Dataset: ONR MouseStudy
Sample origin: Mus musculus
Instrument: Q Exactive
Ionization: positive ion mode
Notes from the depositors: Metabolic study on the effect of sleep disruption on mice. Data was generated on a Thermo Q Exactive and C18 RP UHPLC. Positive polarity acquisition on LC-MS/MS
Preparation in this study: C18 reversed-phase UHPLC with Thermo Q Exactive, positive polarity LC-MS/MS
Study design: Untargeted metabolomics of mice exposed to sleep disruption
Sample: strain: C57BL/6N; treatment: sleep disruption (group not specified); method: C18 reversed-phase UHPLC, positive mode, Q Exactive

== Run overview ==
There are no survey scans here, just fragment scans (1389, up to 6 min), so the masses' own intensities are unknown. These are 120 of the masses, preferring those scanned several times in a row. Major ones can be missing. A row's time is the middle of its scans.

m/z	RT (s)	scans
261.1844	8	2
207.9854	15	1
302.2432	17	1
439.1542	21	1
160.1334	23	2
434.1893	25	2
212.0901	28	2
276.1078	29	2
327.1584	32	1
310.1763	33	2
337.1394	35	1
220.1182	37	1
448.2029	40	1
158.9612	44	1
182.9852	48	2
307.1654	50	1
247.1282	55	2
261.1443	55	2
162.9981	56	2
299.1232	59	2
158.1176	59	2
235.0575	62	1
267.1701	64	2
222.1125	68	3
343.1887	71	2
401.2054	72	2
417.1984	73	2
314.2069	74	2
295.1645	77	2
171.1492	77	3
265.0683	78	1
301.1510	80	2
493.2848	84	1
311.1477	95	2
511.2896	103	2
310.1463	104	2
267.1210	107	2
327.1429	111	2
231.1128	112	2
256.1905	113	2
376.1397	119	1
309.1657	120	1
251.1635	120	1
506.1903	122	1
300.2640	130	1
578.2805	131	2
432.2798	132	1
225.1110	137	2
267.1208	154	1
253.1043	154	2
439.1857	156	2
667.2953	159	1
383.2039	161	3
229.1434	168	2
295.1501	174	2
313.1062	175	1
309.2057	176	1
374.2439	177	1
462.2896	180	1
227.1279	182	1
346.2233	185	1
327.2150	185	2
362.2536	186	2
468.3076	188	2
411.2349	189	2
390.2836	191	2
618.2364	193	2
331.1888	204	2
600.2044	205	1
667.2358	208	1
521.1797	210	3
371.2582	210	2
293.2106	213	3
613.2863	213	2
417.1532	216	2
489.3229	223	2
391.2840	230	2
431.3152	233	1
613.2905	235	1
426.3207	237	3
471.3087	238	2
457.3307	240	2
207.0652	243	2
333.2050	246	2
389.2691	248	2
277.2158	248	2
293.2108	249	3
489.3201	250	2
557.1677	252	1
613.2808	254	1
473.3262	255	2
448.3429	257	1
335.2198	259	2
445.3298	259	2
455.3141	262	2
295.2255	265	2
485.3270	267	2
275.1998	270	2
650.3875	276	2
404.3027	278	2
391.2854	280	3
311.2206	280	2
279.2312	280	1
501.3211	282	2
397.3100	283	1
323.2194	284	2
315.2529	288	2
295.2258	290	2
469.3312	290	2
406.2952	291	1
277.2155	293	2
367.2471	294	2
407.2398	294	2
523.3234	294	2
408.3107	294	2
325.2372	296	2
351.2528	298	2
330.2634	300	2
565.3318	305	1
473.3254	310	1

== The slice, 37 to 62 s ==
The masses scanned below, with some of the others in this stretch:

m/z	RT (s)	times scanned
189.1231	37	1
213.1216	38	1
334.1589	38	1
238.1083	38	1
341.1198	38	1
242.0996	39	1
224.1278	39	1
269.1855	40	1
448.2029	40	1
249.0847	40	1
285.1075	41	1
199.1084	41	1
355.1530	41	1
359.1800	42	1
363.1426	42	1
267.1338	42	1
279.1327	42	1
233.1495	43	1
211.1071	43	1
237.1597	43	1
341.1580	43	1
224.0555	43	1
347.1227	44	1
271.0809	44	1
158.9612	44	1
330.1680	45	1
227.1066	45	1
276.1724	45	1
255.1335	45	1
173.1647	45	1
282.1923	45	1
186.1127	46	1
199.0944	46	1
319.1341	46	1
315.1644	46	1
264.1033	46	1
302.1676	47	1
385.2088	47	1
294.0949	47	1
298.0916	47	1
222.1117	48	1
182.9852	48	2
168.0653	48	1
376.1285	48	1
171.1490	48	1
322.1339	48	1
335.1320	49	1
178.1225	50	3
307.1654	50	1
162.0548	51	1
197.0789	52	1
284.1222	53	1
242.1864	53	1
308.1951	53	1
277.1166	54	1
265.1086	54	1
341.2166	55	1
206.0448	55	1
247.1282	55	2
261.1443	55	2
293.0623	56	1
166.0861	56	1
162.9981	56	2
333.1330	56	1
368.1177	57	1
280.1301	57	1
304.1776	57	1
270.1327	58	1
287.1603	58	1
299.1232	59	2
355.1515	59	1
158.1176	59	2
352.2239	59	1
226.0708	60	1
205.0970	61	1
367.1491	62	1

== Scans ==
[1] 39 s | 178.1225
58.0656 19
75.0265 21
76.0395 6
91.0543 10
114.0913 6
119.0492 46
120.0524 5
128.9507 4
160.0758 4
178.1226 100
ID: Composition C11H16NO+; not identified further.
Fragment ions: 178.1226 = C11H16NO+ precursor | 119.0492 = C8H7O+ (loss of C3H9N) | 114.0913 = C6H12NO+ (loss of C5H4) | 91.0543 = C7H7+ (loss of C4H9NO) | 58.0656 = C3H8N+
Possible structures for C11H16NO [M]+ (probability): trimethyl(phenacyl)azanium, C[N+](C)(C)CC(=O)c1ccccc1 (20%) | (2-formylphenyl)methyl-trimethylazanium, C[N+](C)(C)Cc1ccccc1C=O (12%) | (3-formylphenyl)methyl-trimethylazanium, C[N+](C)(C)Cc1cccc(C=O)c1 (6%) | something else (62%)

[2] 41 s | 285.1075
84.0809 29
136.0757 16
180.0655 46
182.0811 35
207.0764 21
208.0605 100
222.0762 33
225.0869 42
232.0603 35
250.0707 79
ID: Composition C12H17N2O6+; not identified further.
Fragment ions: 250.0707 = C12H12NO5+ (loss of H2O + NH3) | 232.0603 = C12H10NO4+ (loss of 2 H2O + NH3) | 225.0869 = C10H13N2O4+ (loss of C2H4O2) | 222.0762 = C11H12NO4+ (loss of CH5NO2) | 208.0605 = C10H10NO4+ (loss of C2H7NO2) | 207.0764 = C10H11N2O3+ (loss of C2H6O3) | 182.0811 = C9H12NO3+ | 180.0655 = C9H10NO3+ | 136.0757 = C8H10NO+ | 84.0809 = C5H10N+

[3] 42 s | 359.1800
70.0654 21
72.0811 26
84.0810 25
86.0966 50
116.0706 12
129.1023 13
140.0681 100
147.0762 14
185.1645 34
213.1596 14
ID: Fragments with one fitting formula: 147.0762 C5H11N2O3+, 116.0706 C5H10NO2+, 86.0966 C5H12N+, 84.0810 C5H10N+, 72.0811 C4H10N+, 70.0654 C4H8N+. Possible markers: 86.0966 (leucine or isoleucine immonium), 84.0810 (lysine or pipecolate immonium), 70.0654 (proline immonium).

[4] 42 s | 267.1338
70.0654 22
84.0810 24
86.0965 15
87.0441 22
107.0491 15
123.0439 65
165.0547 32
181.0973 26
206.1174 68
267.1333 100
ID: Likely formula C13H18N2O4 ([M+H]+, ion C13H19N2O4+).
Fragment ions: 267.1333 = C13H19N2O4+ precursor | 206.1174 = C12H16NO2+ (loss of CH3NO2) | 181.0973 = C9H13N2O2+ (loss of C4H6O2) | 165.0547 = C9H9O3+ | 123.0439 = C7H7O2+ | 107.0491 = C7H7O+ | 87.0441 = C4H7O2+ | 86.0965 = C5H12N+ | 84.0810 = C5H10N+ | 70.0654 = C4H8N+
Possible structures for C13H18N2O4 [M+H]+ (probability): 2-(4-aminobutanoylamino)-3-(4-hydroxyphenyl)propanoic acid, NCCCC(=O)NC(Cc1ccc(O)cc1)C(=O)O (44%) | CC(CC(N)=O)NC(Cc1ccc(O)cc1)C(=O)O (10%) | something else (46%)

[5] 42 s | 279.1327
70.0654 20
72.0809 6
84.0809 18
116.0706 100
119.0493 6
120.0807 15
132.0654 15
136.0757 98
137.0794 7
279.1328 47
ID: tyrosyl-proline, C14H18N2O4, [M+H]+, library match (level 2). SMILES O=C(O)C1CCCN1C(=O)C(N)Cc1ccc(O)cc1.
Fragment ions: 279.1328 = C14H19N2O4+ precursor | 136.0757 = C8H10NO+ tyrosine immonium | 120.0807 = C8H10N+ phenylalanine immonium | 119.0493 = C8H7O+ | 116.0706 = C5H10NO2+ | 84.0809 = C5H10N+ | 72.0809 = C4H10N+ | 70.0654 = C4H8N+ pyrrolinium (proline/pyrrolidine immonium)

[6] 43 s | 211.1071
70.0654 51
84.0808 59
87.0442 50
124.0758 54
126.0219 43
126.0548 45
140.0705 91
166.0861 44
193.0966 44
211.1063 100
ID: Likely formula C10H14N2O3 ([M+H]+, ion C10H15N2O3+).
Fragment ions: 211.1063 = C10H15N2O3+ precursor | 193.0966 = C10H13N2O2+ (loss of H2O) | 166.0861 = C9H12NO2+ (loss of CH3NO) | 140.0705 = C7H10NO2+ (loss of C3H5NO) | 126.0548 = C6H8NO2+ (loss of C4H7NO) | 124.0758 = C7H10NO+ (loss of C3H5NO2) | 87.0442 = C4H7O2+ | 84.0808 = C5H10N+ | 70.0654 = C4H8N+

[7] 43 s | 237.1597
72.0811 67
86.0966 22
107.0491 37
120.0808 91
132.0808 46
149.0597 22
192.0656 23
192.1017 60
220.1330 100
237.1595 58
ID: Composition C13H21N2O2+; not identified further.
Fragment ions: 237.1595 = C13H21N2O2+ precursor | 220.1330 = C13H18NO2+ (loss of NH3) | 192.1017 = C11H14NO2+ (loss of C2H7N) | 149.0597 = C9H9O2+ (loss of C4H12N2) | 132.0808 = C9H10N+ | 120.0808 = C8H10N+ | 107.0491 = C7H7O+ | 86.0966 = C5H12N+ | 72.0811 = C4H10N+

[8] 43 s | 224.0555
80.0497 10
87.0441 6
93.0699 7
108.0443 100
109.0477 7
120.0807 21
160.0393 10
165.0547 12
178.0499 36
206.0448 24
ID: Likely formula C10H9NO5 ([M+H]+, ion C10H10NO5+).
Fragment ions: 206.0448 = C10H8NO4+ (loss of H2O) | 178.0499 = C9H8NO3+ (loss of CH2O2) | 165.0547 = C9H9O3+ (loss of CHNO2) | 160.0393 = C9H6NO2+ (loss of CH2O2 + H2O) | 108.0443 = C6H6NO+ | 93.0699 = C7H9+ | 87.0441 = C4H7O2+ | 80.0497 = C5H6N+
Possible structures for C10H9NO5 [M+H]+ (probability): O=Cc1ccc2n1C(CC(=O)O)C(=O)OC2 (in silico) (9%) | O=C1C=CC(=NC(CC(=O)O)C(=O)O)C=C1 (in silico) (4%) | something else (87%)

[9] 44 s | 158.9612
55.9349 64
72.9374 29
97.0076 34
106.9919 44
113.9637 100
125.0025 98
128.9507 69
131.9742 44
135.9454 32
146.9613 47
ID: Likely inorganic or metal-containing ion.

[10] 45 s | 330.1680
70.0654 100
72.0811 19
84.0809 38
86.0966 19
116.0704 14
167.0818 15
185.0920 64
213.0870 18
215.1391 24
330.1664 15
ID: Likely formula C14H23N3O6 ([M+H]+, ion C14H24N3O6+).
Fragment ions: 330.1664 = C14H24N3O6+ precursor | 215.1391 = C10H19N2O3+ | 213.0870 = C9H13N2O4+ | 185.0920 = C8H13N2O3+ | 167.0818 = C8H11N2O2+ | 116.0704 = C5H10NO2+ | 86.0966 = C5H12N+ | 84.0809 = C5H10N+ | 72.0811 = C4H10N+ | 70.0654 = C4H8N+

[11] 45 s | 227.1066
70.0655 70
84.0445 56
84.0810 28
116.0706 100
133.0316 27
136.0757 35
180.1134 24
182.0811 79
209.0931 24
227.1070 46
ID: Fragments with one fitting formula: 84.0810 C5H10N+, 70.0655 C4H8N+. Possible markers: 84.0810 (lysine or pipecolate immonium), 70.0655 (proline immonium).

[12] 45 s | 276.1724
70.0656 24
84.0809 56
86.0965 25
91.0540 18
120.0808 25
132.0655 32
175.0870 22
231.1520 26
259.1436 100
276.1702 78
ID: Tentative composition C15H22N3O2+.
Fragment ions: 276.1702 = C15H22N3O2+ precursor | 259.1436 = C15H19N2O2+ (loss of NH3) | 175.0870 = C10H11N2O+ | 120.0808 = C8H10N+ | 91.0540 = C7H7+ | 86.0965 = C5H12N+ | 84.0809 = C5H10N+ | 70.0656 = C4H8N+

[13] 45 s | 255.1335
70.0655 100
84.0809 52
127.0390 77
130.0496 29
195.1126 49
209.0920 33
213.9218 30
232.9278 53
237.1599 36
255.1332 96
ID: Tentative composition C12H19N2O4+. A better scan would help confirm this.
Fragment ions: 255.1332 = C12H19N2O4+ precursor | 209.0920 = C10H13N2O3+ (loss of C2H6O) | 195.1126 = C10H15N2O2+ (loss of C2H4O2) | 130.0496 = C5H8NO3+ | 127.0390 = C6H7O3+ | 84.0809 = C5H10N+ | 70.0655 = C4H8N+

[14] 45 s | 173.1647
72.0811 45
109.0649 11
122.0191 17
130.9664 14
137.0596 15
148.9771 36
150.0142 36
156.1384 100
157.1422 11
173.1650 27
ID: Likely formula C9H20N2O ([M+H]+, ion C9H21N2O+).
Fragment ions: 173.1650 = C9H21N2O+ precursor | 156.1384 = C9H18NO+ (loss of NH3) | 72.0811 = C4H10N+

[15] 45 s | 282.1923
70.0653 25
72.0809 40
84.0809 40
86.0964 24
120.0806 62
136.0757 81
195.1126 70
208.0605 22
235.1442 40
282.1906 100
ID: Fragments with one fitting formula: 120.0806 C8H10N+, 86.0964 C5H12N+, 84.0809 C5H10N+, 72.0809 C4H10N+, 70.0653 C4H8N+. Possible markers: 120.0806 (phenylalanine immonium), 86.0964 (leucine or isoleucine immonium), 84.0809 (lysine or pipecolate immonium).

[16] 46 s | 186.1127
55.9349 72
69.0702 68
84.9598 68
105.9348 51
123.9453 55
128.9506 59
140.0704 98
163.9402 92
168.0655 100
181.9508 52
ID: Tentative composition C9H16NO3+. Some main peaks are unassigned, so the spectrum may be mixed.

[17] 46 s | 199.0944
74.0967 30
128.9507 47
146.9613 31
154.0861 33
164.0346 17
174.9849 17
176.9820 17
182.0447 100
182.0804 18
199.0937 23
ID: Unknown.

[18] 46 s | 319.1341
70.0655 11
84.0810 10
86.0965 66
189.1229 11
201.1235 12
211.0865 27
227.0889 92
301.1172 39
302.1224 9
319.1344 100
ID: Fragments with one fitting formula: 86.0965 C5H12N+, 84.0810 C5H10N+, 70.0655 C4H8N+. Possible markers: 86.0965 (leucine or isoleucine immonium).

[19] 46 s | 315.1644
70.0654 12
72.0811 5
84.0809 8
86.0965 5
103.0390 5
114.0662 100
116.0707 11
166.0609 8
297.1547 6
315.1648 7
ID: Fragments with one fitting formula: 116.0707 C5H10NO2+, 86.0965 C5H12N+, 84.0809 C5H10N+, 70.0654 C4H8N+. Tentative formulas, best first: C13H23N4O5+, score 0.39.

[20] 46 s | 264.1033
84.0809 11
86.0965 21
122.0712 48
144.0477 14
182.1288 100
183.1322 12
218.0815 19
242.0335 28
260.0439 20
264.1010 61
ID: Fragments with one fitting formula: 86.0965 C5H12N+, 84.0809 C5H10N+. Possible markers: 86.0965 (leucine or isoleucine immonium).

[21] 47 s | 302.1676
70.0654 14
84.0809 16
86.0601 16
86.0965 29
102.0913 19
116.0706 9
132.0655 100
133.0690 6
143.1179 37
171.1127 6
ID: Fragments with one fitting formula: 132.0655 C5H10NO3+, 116.0706 C5H10NO2+, 86.0965 C5H12N+, 86.0601 C4H8NO+, 84.0809 C5H10N+, 70.0654 C4H8N+. Possible markers: 86.0965 (leucine or isoleucine immonium), 84.0809 (lysine or pipecolate immonium).

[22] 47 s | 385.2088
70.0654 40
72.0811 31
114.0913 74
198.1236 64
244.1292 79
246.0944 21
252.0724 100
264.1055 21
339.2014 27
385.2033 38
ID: Fragments with one fitting formula: 72.0811 C4H10N+, 70.0654 C4H8N+. Possible markers: 70.0654 (proline immonium).

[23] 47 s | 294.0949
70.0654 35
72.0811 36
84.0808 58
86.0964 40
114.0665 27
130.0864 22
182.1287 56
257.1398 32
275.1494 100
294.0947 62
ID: Tentative composition C12H17NNaO6+. This ion alone may not settle the call.

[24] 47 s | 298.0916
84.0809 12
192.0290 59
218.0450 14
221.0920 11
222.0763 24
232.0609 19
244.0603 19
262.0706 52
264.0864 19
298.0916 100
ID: Likely formula C13H15NO7 ([M+H]+, ion C13H16NO7+).
Fragment ions: 298.0916 = C13H16NO7+ precursor | 262.0706 = C13H12NO5+ (loss of 2 H2O) | 244.0603 = C13H10NO4+ (loss of 3 H2O) | 232.0609 = C12H10NO4+ | 222.0763 = C11H12NO4+ (loss of C2H4O3) | 218.0450 = C11H8NO4+ | 192.0290 = C9H6NO4+ | 84.0809 = C5H10N+

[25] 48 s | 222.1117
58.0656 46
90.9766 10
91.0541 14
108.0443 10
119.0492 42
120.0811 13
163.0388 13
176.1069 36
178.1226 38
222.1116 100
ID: Likely formula C12H15NO3 ([M+H]+, ion C12H16NO3+).
Fragment ions: 222.1116 = C12H16NO3+ precursor | 178.1226 = C11H16NO+ (loss of CO2) | 176.1069 = C11H14NO+ (loss of CH2O2) | 163.0388 = C9H7O3+ (loss of C3H9N) | 120.0811 = C8H10N+ | 119.0492 = C8H7O+ | 108.0443 = C6H6NO+ | 91.0541 = C7H7+ | 58.0656 = C3H8N+

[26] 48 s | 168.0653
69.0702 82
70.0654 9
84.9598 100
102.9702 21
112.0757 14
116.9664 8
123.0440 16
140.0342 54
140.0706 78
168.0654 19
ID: Tentative composition C8H10NO3+.
Fragment ions: 168.0654 = C8H10NO3+ precursor | 140.0706 = C7H10NO2+ (loss of CO) | 140.0342 = C6H6NO3+ (loss of C2H4) | 123.0440 = C7H7O2+ (loss of CH3NO) | 112.0757 = C6H10NO+ (loss of C2O2) | 70.0654 = C4H8N+ (loss of C4H2O3) | 69.0702 = C5H9+ (loss of C3HNO3)

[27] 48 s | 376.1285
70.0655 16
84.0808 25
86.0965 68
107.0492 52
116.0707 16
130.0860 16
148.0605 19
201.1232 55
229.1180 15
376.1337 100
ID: Fragments with one fitting formula: 116.0707 C5H10NO2+, 86.0965 C5H12N+, 84.0808 C5H10N+, 70.0655 C4H8N+. Possible markers: 86.0965 (leucine or isoleucine immonium), 84.0808 (lysine or pipecolate immonium), 70.0655 (proline immonium).

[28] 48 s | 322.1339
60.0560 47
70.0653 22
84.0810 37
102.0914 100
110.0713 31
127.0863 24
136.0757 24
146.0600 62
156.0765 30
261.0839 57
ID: Fragments with one fitting formula: 84.0810 C5H10N+, 70.0653 C4H8N+. Possible markers: 84.0810 (lysine or pipecolate immonium), 70.0653 (proline immonium).

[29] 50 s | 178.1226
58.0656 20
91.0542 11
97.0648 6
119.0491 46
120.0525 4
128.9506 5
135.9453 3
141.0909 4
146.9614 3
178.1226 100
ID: Composition C11H16NO+; not identified further.
Fragment ions: 178.1226 = C11H16NO+ precursor | 119.0491 = C8H7O+ (loss of C3H9N) | 97.0648 = C6H9O+ (loss of C5H7N) | 91.0542 = C7H7+ (loss of C4H9NO) | 58.0656 = C3H8N+
Possible structures for C11H16NO [M]+ (probability): (3-formylphenyl)methyl-trimethylazanium, C[N+](C)(C)Cc1cccc(C=O)c1 (17%) | (2-formylphenyl)methyl-trimethylazanium, C[N+](C)(C)Cc1ccccc1C=O (17%) | trimethyl(phenacyl)azanium, C[N+](C)(C)CC(=O)c1ccccc1 (16%) | (4-formylphenyl)methyl-trimethylazanium, C[N+](C)(C)Cc1ccc(C=O)cc1 (4%) | something else (46%)

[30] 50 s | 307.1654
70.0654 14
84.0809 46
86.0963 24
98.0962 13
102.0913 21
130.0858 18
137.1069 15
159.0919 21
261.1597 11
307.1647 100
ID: Tentative composition C16H23N2O4+.
Fragment ions: 307.1647 = C16H23N2O4+ precursor | 261.1597 = C15H21N2O2+ (loss of CH2O2) | 159.0919 = C10H11N2+ | 137.1069 = C8H13N2+ | 130.0858 = C6H12NO2+ | 102.0913 = C5H12NO+ | 98.0962 = C6H12N+ | 86.0963 = C5H12N+ | 84.0809 = C5H10N+ | 70.0654 = C4H8N+

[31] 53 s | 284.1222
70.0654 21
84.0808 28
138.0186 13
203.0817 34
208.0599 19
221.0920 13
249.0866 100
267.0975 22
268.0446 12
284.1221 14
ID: Composition C12H18N3O5+; not identified further.
Fragment ions: 284.1221 = C12H18N3O5+ precursor | 267.0975 = C12H15N2O5+ (loss of NH3) | 249.0866 = C12H13N2O4+ (loss of H2O + NH3) | 221.0920 = C11H13N2O3+ (loss of CH5NO2) | 208.0599 = C10H10NO4+ (loss of C2H8N2O) | 203.0817 = C11H11N2O2+ | 138.0186 = C6H4NO3+ | 84.0808 = C5H10N+ | 70.0654 = C4H8N+

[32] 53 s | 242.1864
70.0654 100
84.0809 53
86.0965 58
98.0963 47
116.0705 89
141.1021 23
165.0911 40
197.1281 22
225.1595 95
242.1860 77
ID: Tentative composition C12H24N3O2+.
Fragment ions: 242.1860 = C12H24N3O2+ precursor | 225.1595 = C12H21N2O2+ (loss of NH3) | 197.1281 = C10H17N2O2+ (loss of C2H7N) | 141.1021 = C7H13N2O+ | 116.0705 = C5H10NO2+ | 98.0963 = C6H12N+ | 86.0965 = C5H12N+ | 84.0809 = C5H10N+ | 70.0654 = C4H8N+

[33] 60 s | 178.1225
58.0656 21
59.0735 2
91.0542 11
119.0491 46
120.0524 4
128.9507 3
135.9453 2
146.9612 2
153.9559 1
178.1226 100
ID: Composition C11H16NO+; not identified further. Class: Benzene and substituted derivatives. May be an in-source fragment.
Fragment ions: 178.1226 = C11H16NO+ precursor | 119.0491 = C8H7O+ (loss of C3H9N) | 91.0542 = C7H7+ (loss of C4H9NO) | 58.0656 = C3H8N+

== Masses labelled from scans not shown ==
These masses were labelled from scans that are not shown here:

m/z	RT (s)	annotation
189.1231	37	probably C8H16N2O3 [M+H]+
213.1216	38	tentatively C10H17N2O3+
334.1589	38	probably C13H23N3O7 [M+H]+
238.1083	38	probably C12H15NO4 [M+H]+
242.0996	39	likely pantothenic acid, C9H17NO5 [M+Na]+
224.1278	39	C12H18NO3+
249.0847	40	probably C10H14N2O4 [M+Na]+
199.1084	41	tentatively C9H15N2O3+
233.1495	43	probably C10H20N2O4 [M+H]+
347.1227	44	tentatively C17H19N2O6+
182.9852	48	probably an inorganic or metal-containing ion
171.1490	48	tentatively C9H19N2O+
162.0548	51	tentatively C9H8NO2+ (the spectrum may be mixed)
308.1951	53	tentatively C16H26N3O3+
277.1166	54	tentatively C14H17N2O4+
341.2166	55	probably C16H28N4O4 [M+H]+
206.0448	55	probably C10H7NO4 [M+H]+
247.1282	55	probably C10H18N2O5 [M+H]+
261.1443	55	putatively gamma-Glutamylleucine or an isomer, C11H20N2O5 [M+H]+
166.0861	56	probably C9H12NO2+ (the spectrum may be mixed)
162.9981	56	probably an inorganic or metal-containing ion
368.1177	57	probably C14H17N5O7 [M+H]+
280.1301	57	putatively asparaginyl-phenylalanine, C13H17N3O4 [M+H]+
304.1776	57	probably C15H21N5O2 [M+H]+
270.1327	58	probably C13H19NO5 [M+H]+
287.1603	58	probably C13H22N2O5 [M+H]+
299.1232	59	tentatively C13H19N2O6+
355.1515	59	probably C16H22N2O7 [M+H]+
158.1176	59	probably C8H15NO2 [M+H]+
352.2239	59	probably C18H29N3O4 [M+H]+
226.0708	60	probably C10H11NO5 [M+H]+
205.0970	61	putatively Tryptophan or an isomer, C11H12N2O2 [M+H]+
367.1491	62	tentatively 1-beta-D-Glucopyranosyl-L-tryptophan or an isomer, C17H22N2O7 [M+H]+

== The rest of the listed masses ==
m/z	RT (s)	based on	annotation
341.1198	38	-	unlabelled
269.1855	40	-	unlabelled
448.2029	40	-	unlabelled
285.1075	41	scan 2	C12H17N2O6+
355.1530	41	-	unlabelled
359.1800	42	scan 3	unlabelled
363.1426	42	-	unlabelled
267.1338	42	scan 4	probably C13H18N2O4 [M+H]+
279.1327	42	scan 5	putatively tyrosyl-proline, C14H18N2O4 [M+H]+
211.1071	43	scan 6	probably C10H14N2O3 [M+H]+
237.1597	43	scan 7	C13H21N2O2+
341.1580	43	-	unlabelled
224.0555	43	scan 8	probably C10H9NO5 [M+H]+
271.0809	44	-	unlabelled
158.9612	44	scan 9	probably an inorganic or metal-containing ion
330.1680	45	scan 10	probably C14H23N3O6 [M+H]+
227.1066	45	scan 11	unlabelled
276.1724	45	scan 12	tentatively C15H22N3O2+
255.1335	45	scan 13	tentatively C12H19N2O4+
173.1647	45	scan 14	probably C9H20N2O [M+H]+
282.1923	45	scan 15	unlabelled
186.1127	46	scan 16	tentatively C9H16NO3+ (the spectrum may be mixed)
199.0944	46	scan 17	unlabelled
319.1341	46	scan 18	unlabelled
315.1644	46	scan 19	unlabelled
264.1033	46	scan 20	unlabelled
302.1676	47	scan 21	unlabelled
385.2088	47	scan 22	unlabelled
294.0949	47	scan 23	tentatively C12H17NNaO6+
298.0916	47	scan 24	probably C13H15NO7 [M+H]+
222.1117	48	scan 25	probably C12H15NO3 [M+H]+
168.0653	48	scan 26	tentatively C8H10NO3+
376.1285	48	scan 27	unlabelled
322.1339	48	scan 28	unlabelled
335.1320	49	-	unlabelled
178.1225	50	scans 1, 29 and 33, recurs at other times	C11H16NO+ (perhaps background, or a peak's tail)
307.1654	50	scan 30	tentatively C16H23N2O4+
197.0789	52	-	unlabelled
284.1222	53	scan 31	C12H18N3O5+
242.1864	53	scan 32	tentatively C12H24N3O2+
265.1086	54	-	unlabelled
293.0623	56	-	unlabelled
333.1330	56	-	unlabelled